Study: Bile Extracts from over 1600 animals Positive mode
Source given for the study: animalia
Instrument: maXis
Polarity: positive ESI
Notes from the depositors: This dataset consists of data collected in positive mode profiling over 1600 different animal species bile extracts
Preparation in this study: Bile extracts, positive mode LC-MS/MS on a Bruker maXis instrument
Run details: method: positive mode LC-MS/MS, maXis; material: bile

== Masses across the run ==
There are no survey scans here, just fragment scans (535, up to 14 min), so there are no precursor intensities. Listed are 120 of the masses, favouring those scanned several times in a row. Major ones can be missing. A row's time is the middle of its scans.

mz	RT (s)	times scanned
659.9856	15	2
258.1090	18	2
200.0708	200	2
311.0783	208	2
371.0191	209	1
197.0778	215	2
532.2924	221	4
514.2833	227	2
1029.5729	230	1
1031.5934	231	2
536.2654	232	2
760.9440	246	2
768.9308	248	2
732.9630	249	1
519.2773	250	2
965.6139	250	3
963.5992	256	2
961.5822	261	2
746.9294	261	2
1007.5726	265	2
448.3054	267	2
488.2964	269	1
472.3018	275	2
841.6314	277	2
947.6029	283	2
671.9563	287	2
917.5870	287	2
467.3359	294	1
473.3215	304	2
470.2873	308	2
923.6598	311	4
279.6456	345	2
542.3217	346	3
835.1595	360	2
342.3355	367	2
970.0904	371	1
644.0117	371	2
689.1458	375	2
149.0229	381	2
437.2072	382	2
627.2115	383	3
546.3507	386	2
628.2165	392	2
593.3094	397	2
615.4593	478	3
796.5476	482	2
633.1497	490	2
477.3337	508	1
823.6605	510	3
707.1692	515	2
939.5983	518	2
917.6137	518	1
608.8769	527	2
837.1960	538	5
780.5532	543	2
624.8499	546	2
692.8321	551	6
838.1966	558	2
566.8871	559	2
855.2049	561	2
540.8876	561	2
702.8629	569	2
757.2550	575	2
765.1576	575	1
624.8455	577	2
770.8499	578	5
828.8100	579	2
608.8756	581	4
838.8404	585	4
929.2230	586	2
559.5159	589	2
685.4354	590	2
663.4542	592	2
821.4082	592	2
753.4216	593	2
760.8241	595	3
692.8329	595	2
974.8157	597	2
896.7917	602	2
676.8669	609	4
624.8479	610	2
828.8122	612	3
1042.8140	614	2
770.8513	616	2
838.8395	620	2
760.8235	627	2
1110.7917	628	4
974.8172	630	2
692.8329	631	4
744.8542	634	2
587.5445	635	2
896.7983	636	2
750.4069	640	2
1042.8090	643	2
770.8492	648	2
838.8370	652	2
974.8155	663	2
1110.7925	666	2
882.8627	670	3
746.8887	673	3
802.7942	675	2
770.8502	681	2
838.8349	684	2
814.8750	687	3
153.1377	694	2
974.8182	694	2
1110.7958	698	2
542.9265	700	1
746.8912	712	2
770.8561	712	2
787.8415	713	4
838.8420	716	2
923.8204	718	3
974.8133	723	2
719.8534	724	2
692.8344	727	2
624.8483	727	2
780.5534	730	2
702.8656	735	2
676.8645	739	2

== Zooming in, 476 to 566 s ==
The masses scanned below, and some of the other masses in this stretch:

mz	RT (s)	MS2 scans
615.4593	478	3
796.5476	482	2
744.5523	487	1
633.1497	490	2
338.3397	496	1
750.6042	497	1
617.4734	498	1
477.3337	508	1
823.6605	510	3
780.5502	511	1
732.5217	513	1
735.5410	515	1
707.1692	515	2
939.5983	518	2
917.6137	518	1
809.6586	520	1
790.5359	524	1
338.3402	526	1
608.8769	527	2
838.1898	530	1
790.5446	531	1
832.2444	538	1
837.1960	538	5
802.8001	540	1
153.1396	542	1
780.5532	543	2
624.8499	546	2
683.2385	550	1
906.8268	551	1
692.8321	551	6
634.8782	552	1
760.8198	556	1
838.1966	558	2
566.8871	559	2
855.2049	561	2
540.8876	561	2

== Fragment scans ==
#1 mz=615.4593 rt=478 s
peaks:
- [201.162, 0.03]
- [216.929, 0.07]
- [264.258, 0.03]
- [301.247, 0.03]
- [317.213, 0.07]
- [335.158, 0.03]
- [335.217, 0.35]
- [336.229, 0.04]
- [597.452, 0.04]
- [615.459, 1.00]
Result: Best ion formula, uncertain: C36H64NaO6+. Confidence 0.56.
Peaks: 301.247 C19H34NaO+; 317.213 C20H29O3+; 335.217 C18H32NaO4+; 597.452 C36H62NaO5+; 615.459 C36H64NaO6+ precursor

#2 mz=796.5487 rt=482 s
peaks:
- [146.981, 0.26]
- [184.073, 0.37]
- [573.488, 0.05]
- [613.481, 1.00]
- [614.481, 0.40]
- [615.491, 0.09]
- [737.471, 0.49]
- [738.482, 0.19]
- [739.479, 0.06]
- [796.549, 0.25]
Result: A weak lead: PC 34:2;O, C42H80NO9P, [M+Na]+. Confidence 0.60.
Peaks: 146.981 C2H5NaO4P+; 737.471 C39H71NaO9P+; 796.549 C42H80NNaO9P+ precursor

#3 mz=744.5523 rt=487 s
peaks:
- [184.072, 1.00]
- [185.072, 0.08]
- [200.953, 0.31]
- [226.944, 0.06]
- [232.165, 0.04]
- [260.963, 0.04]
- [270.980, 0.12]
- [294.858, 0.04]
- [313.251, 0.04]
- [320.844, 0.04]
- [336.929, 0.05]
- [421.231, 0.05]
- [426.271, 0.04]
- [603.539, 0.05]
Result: Composition C41H79NO8P+; not identified further. Confidence 1.00. Class: Glycerophospholipids.
Peaks: 184.072 C5H15NO4P+; 313.251 C22H33O+; 421.231 C20H38O7P+; 603.539 C39H71O4+

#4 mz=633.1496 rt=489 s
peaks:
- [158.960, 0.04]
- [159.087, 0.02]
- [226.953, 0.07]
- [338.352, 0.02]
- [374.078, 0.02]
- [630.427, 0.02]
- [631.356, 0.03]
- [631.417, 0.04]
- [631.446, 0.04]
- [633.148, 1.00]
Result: Likely siloxane background ion. A better scan would help confirm this. Confidence 0.93.

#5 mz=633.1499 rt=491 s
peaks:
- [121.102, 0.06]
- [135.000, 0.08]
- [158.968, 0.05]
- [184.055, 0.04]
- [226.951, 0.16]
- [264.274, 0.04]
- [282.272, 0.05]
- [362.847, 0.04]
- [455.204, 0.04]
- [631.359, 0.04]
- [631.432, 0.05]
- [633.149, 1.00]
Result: Likely siloxane background ion. A better scan would help confirm this. Confidence 0.93.

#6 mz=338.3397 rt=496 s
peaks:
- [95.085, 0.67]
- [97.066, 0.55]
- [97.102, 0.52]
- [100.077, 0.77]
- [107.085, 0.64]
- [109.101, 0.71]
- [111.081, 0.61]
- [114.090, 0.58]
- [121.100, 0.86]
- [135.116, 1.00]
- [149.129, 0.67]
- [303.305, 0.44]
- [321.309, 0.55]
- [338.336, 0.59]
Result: Level 3: C22H43NO | [M+H]+ | FA 22:1 amide or isomer. The chain is known only by its carbons and double bonds. (fatty acid amide).
Peaks: 95.085 C7H11+; 97.102 C7H13+; 100.077 C5H10NO+; 107.085 C8H11+; 109.101 C8H13+; 114.090 C6H12NO+; 121.100 C9H13+; 135.116 C10H15+; 303.305 C22H39+

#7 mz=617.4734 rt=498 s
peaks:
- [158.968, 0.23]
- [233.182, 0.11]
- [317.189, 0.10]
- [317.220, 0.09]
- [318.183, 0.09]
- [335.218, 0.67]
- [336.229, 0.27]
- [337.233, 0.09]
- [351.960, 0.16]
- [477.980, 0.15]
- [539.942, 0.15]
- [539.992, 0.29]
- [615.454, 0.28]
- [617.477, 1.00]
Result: Best ion formula, uncertain: C36H66NaO6+. A better scan would help confirm this.

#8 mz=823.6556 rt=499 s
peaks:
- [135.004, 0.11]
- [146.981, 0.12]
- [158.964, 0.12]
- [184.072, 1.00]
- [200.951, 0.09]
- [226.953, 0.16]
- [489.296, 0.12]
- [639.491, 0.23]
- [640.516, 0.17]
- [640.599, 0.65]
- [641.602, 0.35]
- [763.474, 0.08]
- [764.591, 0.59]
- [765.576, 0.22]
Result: Best ion formula, uncertain: C46H93N2NaO6P+. A better scan would help confirm this. Confidence 0.88.
Peaks: 146.981 C2H5NaO4P+; 764.591 C43H84NNaO6P+

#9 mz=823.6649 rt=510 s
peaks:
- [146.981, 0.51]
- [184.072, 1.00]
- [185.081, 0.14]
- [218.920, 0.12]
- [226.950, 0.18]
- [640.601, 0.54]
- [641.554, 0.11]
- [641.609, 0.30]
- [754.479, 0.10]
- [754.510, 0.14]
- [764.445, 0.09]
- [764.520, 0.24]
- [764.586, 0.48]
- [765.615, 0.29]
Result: Probably SM 43:4;O2, C48H91N2O6P, as [M+H]+. A better scan would help confirm this. Confidence 0.71.
Peaks: 184.072 C5H15NO4P+; 640.601 C43H78NO2+; 765.615 C46H86O6P+

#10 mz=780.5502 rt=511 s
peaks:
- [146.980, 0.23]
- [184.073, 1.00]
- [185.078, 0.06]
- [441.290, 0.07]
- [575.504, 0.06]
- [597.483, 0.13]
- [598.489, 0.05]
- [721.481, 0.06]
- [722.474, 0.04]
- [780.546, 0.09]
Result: Best ion formula, uncertain: C42H80NNaO8P+. Confidence 0.62. Class: Glycerophospholipids.
Peaks: 146.980 C2H5NaO4P+; 721.481 C39H71NaO8P+; 722.474 C38H70NNaO8P+; 780.546 C42H80NNaO8P+ precursor

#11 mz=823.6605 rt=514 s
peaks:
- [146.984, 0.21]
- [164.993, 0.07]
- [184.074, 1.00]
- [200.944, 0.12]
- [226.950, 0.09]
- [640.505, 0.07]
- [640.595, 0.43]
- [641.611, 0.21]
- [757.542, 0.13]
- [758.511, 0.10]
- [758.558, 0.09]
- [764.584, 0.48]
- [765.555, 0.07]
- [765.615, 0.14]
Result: A weak lead: SM 43:4;O2, C48H91N2O6P, [M+H]+. A better scan would help confirm this. Confidence 0.69.
Peaks: 146.984 C4H4O4P+; 640.505 C37H71NO5P+; 765.615 C46H86O6P+

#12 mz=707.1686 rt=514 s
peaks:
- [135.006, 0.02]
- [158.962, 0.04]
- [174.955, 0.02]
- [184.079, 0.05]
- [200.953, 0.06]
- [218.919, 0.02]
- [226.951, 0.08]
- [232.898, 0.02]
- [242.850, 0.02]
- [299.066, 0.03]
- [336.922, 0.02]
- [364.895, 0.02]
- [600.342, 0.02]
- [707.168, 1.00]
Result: Likely siloxane background ion. A better scan would help confirm this. Confidence 0.93.

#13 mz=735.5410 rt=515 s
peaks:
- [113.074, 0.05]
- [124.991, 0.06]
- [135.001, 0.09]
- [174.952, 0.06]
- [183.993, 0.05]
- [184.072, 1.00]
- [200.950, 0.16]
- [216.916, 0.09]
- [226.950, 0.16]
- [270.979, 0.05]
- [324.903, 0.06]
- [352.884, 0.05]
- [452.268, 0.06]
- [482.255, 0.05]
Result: A weak lead: SM 37:5;O3, C42H77N2O7P, [M+H-H2O]+. Confidence 0.52.
Peaks: 174.952 C3N2O5P+; 184.072 C5H15NO4P+

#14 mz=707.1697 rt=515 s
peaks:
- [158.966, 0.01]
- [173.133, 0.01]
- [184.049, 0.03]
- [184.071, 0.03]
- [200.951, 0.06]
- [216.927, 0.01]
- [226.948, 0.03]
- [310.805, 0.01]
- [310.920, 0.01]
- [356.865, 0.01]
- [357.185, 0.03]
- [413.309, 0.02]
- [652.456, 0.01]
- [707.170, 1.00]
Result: Likely siloxane background ion. A better scan would help confirm this. Confidence 0.93.

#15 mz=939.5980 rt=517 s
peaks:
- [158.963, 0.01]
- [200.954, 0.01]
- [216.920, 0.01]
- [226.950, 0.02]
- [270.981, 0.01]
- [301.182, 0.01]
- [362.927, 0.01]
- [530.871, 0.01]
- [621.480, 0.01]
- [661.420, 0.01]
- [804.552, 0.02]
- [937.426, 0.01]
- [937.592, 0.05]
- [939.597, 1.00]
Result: Best ion formula, uncertain: C49H89NaO13P+. A better scan would help confirm this.

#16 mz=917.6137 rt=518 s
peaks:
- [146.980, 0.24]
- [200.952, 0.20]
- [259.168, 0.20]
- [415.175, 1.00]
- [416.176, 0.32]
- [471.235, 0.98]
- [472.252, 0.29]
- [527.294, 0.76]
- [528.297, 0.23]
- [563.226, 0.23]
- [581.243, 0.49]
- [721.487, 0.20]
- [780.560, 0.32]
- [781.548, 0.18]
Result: Tentatively CC(C)(C)c1cc(CCC(=O)OCC(CO)(COC(=O)CCc2cc(C(C)(C)C)c(O)c(C(C)(C)C)c2)COC(=O)CCc2cc(C(C)(C)C)c(O)c(C(C)(C)C)c2)cc(C(C)(C)C)c1O (C56H84O10, [M+H]+). A better scan would help confirm this. Confidence 0.68.
Peaks: 259.168 C17H23O2+; 415.175 C23H27O7+; 527.294 C31H43O7+; 563.226 C32H35O9+; 721.487 C41H69O10+; 781.548 C55H73O3+
Ranked candidates for C56H84O10 [M+H]+: CC(C)(C)c1cc(CCC(=O)OCC(CO)(COC(=O)CCc2cc(C(C)(C)C)c(O)c(C(C)(C)C)c2)COC(=O)CCc2cc(C(C)(C)C)c(O)c(C(C)(C)C)c2)cc(C(C)(C)C)c1O 68%; something else 32%

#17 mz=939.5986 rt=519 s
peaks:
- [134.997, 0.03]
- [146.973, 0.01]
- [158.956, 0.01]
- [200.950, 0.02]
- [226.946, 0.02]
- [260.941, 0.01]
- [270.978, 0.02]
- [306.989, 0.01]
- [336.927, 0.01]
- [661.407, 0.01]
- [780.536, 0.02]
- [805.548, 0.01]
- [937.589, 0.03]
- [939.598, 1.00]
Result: Elutes with scan 16, and together they fit one molecule, C56H84O10, as [M+H]+ there and [M+Na]+ here. Without that clue: Best ion formula, uncertain: C49H89NaO13P+. A better scan would help confirm this.

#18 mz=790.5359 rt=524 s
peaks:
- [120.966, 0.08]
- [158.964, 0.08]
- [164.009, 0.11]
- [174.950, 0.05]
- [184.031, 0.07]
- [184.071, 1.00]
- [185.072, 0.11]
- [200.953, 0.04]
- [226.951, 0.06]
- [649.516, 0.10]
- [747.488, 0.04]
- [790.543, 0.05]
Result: Composition C45H77NO8P+; not identified further. Confidence 0.96. Class: Glycerophospholipids.
Peaks: 184.071 C5H15NO4P+; 747.488 C43H72O8P+; 790.543 C45H77NO8P+ precursor

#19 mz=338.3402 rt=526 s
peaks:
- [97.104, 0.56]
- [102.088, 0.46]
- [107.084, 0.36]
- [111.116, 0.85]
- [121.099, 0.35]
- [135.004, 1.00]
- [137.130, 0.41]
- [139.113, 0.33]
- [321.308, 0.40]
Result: Best ion formula, uncertain: C22H44NO+. Some main peaks are unassigned, so the spectrum may be mixed.

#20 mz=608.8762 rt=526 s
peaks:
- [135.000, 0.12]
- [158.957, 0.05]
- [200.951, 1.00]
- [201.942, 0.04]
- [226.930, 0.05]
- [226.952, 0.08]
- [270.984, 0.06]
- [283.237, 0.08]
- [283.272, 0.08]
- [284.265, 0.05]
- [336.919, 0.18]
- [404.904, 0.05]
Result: Likely inorganic or metal-containing ion. Confidence 0.80.

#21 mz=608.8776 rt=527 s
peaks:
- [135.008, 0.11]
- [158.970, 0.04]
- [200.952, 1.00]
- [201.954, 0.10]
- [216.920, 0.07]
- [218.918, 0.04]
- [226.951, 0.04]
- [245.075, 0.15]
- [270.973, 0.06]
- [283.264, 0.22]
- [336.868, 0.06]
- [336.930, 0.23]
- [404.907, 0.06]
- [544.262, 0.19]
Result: Likely inorganic or metal-containing ion. Confidence 0.80.

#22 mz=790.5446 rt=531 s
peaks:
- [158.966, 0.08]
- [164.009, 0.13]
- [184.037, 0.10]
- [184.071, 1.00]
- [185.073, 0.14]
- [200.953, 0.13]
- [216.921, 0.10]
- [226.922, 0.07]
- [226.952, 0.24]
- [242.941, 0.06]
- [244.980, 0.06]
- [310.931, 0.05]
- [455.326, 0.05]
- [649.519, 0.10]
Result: Composition C45H77NO8P+; not identified further. Confidence 0.94. Class: Glycerophospholipids. A better scan would help confirm this.
Peaks: 164.009 C4H7NO4P+; 455.326 C26H48O4P+; 649.519 C43H69O4+

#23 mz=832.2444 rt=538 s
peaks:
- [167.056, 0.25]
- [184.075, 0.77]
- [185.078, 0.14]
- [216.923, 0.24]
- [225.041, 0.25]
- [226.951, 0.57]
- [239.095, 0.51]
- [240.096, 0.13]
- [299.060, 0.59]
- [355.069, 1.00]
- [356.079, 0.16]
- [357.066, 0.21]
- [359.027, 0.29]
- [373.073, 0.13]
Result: Likely siloxane background ion. A better scan would help confirm this. Confidence 0.93.

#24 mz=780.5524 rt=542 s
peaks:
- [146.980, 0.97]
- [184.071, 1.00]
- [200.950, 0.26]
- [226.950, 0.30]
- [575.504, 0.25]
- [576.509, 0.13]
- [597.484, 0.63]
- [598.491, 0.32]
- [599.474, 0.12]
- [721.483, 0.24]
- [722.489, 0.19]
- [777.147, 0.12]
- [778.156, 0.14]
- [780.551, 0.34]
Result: A weak lead: PC 36:5, C44H78NO8P, [M+H]+. Confidence 0.54.
Peaks: 575.504 C37H67O4+; 721.483 C41H70O8P+; 780.551 C44H79NO8P+ precursor

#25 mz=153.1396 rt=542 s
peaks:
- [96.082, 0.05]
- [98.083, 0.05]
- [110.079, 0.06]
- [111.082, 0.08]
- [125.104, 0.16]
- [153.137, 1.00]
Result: Best ion formula, uncertain: C9H17N2+.

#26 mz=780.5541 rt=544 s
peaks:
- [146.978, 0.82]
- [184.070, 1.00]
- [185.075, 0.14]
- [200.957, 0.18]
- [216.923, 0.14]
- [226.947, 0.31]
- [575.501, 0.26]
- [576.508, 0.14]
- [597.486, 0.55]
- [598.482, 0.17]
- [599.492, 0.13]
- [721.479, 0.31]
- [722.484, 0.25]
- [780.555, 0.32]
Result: Best ion formula, uncertain: C42H80NNaO8P+. Confidence 0.71. Class: Glycerophospholipids.
Peaks: 721.479 C39H71NaO8P+; 780.555 C42H80NNaO8P+ precursor

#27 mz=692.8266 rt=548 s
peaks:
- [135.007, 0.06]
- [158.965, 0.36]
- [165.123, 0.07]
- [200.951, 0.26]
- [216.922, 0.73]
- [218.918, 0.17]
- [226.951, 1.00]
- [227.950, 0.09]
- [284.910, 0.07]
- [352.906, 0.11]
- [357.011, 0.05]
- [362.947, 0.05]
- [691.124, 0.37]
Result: Likely inorganic or metal-containing ion. Confidence 0.80.

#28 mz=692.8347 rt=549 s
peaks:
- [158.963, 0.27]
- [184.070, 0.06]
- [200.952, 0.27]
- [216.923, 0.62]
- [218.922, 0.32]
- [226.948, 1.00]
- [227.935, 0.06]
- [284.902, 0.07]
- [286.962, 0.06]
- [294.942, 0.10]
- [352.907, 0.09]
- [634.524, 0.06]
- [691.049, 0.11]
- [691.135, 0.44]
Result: Likely inorganic or metal-containing ion. Confidence 0.80.

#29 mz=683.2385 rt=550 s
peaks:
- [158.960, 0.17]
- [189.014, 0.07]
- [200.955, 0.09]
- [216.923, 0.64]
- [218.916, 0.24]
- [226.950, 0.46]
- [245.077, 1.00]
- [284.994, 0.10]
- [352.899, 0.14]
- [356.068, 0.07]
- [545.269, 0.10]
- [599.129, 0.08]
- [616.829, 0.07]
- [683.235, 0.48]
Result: Likely siloxane background ion. A better scan would help confirm this. Confidence 0.93.

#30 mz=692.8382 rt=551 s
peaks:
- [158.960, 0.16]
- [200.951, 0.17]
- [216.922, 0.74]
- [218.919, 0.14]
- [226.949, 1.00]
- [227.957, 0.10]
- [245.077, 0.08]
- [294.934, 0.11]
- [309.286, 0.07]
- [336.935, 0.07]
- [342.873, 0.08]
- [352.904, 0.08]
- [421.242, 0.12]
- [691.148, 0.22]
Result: Likely inorganic or metal-containing ion. Confidence 0.80.

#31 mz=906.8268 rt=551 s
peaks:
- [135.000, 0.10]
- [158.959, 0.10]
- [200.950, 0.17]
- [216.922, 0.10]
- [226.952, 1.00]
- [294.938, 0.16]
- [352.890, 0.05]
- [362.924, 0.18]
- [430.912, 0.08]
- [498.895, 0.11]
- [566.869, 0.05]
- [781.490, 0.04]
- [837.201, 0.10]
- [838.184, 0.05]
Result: Likely salt cluster ion. A better scan would help confirm this. Confidence 0.88.

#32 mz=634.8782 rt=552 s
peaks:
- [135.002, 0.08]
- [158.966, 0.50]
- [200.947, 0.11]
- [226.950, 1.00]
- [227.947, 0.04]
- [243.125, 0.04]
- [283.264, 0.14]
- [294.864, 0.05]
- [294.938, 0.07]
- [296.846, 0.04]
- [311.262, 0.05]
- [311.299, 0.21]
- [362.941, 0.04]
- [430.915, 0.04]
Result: Likely salt cluster ion. Confidence 0.80.

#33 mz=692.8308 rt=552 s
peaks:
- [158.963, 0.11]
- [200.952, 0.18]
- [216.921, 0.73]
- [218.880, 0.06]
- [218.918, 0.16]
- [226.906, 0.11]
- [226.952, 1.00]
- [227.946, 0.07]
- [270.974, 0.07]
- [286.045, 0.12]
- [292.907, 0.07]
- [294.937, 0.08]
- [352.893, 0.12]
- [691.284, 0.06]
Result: Likely inorganic or metal-containing ion. Confidence 0.80.

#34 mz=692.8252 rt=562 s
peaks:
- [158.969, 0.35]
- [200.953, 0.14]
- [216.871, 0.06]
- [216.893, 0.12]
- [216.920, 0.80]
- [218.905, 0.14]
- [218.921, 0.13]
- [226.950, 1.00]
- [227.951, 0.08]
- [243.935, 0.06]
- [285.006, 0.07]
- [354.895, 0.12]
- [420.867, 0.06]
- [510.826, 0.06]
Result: Likely inorganic or metal-containing ion. Confidence 0.80.

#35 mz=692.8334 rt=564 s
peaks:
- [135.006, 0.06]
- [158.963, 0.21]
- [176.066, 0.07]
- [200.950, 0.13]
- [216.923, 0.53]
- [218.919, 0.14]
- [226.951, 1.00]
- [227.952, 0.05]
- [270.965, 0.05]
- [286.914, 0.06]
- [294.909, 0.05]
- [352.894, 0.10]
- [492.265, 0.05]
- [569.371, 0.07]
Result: Likely inorganic or metal-containing ion. Confidence 0.80.

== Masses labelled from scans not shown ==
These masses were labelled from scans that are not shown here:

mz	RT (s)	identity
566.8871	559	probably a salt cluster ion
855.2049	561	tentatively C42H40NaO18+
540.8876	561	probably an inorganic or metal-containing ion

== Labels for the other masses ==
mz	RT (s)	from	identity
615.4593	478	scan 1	tentatively C36H64NaO6+
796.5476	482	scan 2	tentatively PC 34:2;O, C42H80NO9P [M+Na]+
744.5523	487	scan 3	C41H79NO8P+
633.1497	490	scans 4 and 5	probably a siloxane background ion
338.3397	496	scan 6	tentatively FA 22:1 amide or an isomer, C22H43NO [M+H]+, usually a lab contaminant
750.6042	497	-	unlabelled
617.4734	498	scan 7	tentatively C36H66NaO6+
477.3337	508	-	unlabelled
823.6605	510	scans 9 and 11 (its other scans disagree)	likely SM 43:4;O2, C48H91N2O6P [M+H]+
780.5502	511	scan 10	tentatively C42H80NNaO8P+
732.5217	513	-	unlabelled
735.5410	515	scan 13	tentatively SM 37:5;O3, C42H77N2O7P [M+H-H2O]+
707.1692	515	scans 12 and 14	probably a siloxane background ion
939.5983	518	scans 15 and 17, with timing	tentatively C49H89NaO13P+, though it may just be [M+Na]+ of the molecule that gives 917.6137 (C56H84O10), usually a lab contaminant
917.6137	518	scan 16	tentatively CC(C)(C)c1cc(CCC(=O)OCC(CO)(COC(=O)CCc2cc(C(C)(C)C)c(O)c(C(C)(C)C)c2)COC(=O)CCc2cc(C(C)(C)C)c(O)c(C(C)(C)C)c2)cc(C(C)(C)C)c1O, C56H84O10 [M+H]+, usually a lab contaminant
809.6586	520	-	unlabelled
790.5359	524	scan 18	C45H77NO8P+
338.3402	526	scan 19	tentatively C22H44NO+ (the spectrum may be mixed)
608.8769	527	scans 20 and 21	probably an inorganic or metal-containing ion
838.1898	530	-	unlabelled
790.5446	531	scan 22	probably C45H77NO8P+
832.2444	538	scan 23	probably a siloxane background ion
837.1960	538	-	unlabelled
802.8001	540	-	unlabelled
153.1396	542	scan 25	tentatively C9H17N2+
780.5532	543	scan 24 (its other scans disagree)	tentatively PC 36:5, C44H78NO8P [M+H]+
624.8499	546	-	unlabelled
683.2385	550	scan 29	probably a siloxane background ion
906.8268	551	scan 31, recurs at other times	probably a salt cluster ion (perhaps background, or a peak's tail)
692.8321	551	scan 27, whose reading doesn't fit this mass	unlabelled
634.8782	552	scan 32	probably a salt cluster ion
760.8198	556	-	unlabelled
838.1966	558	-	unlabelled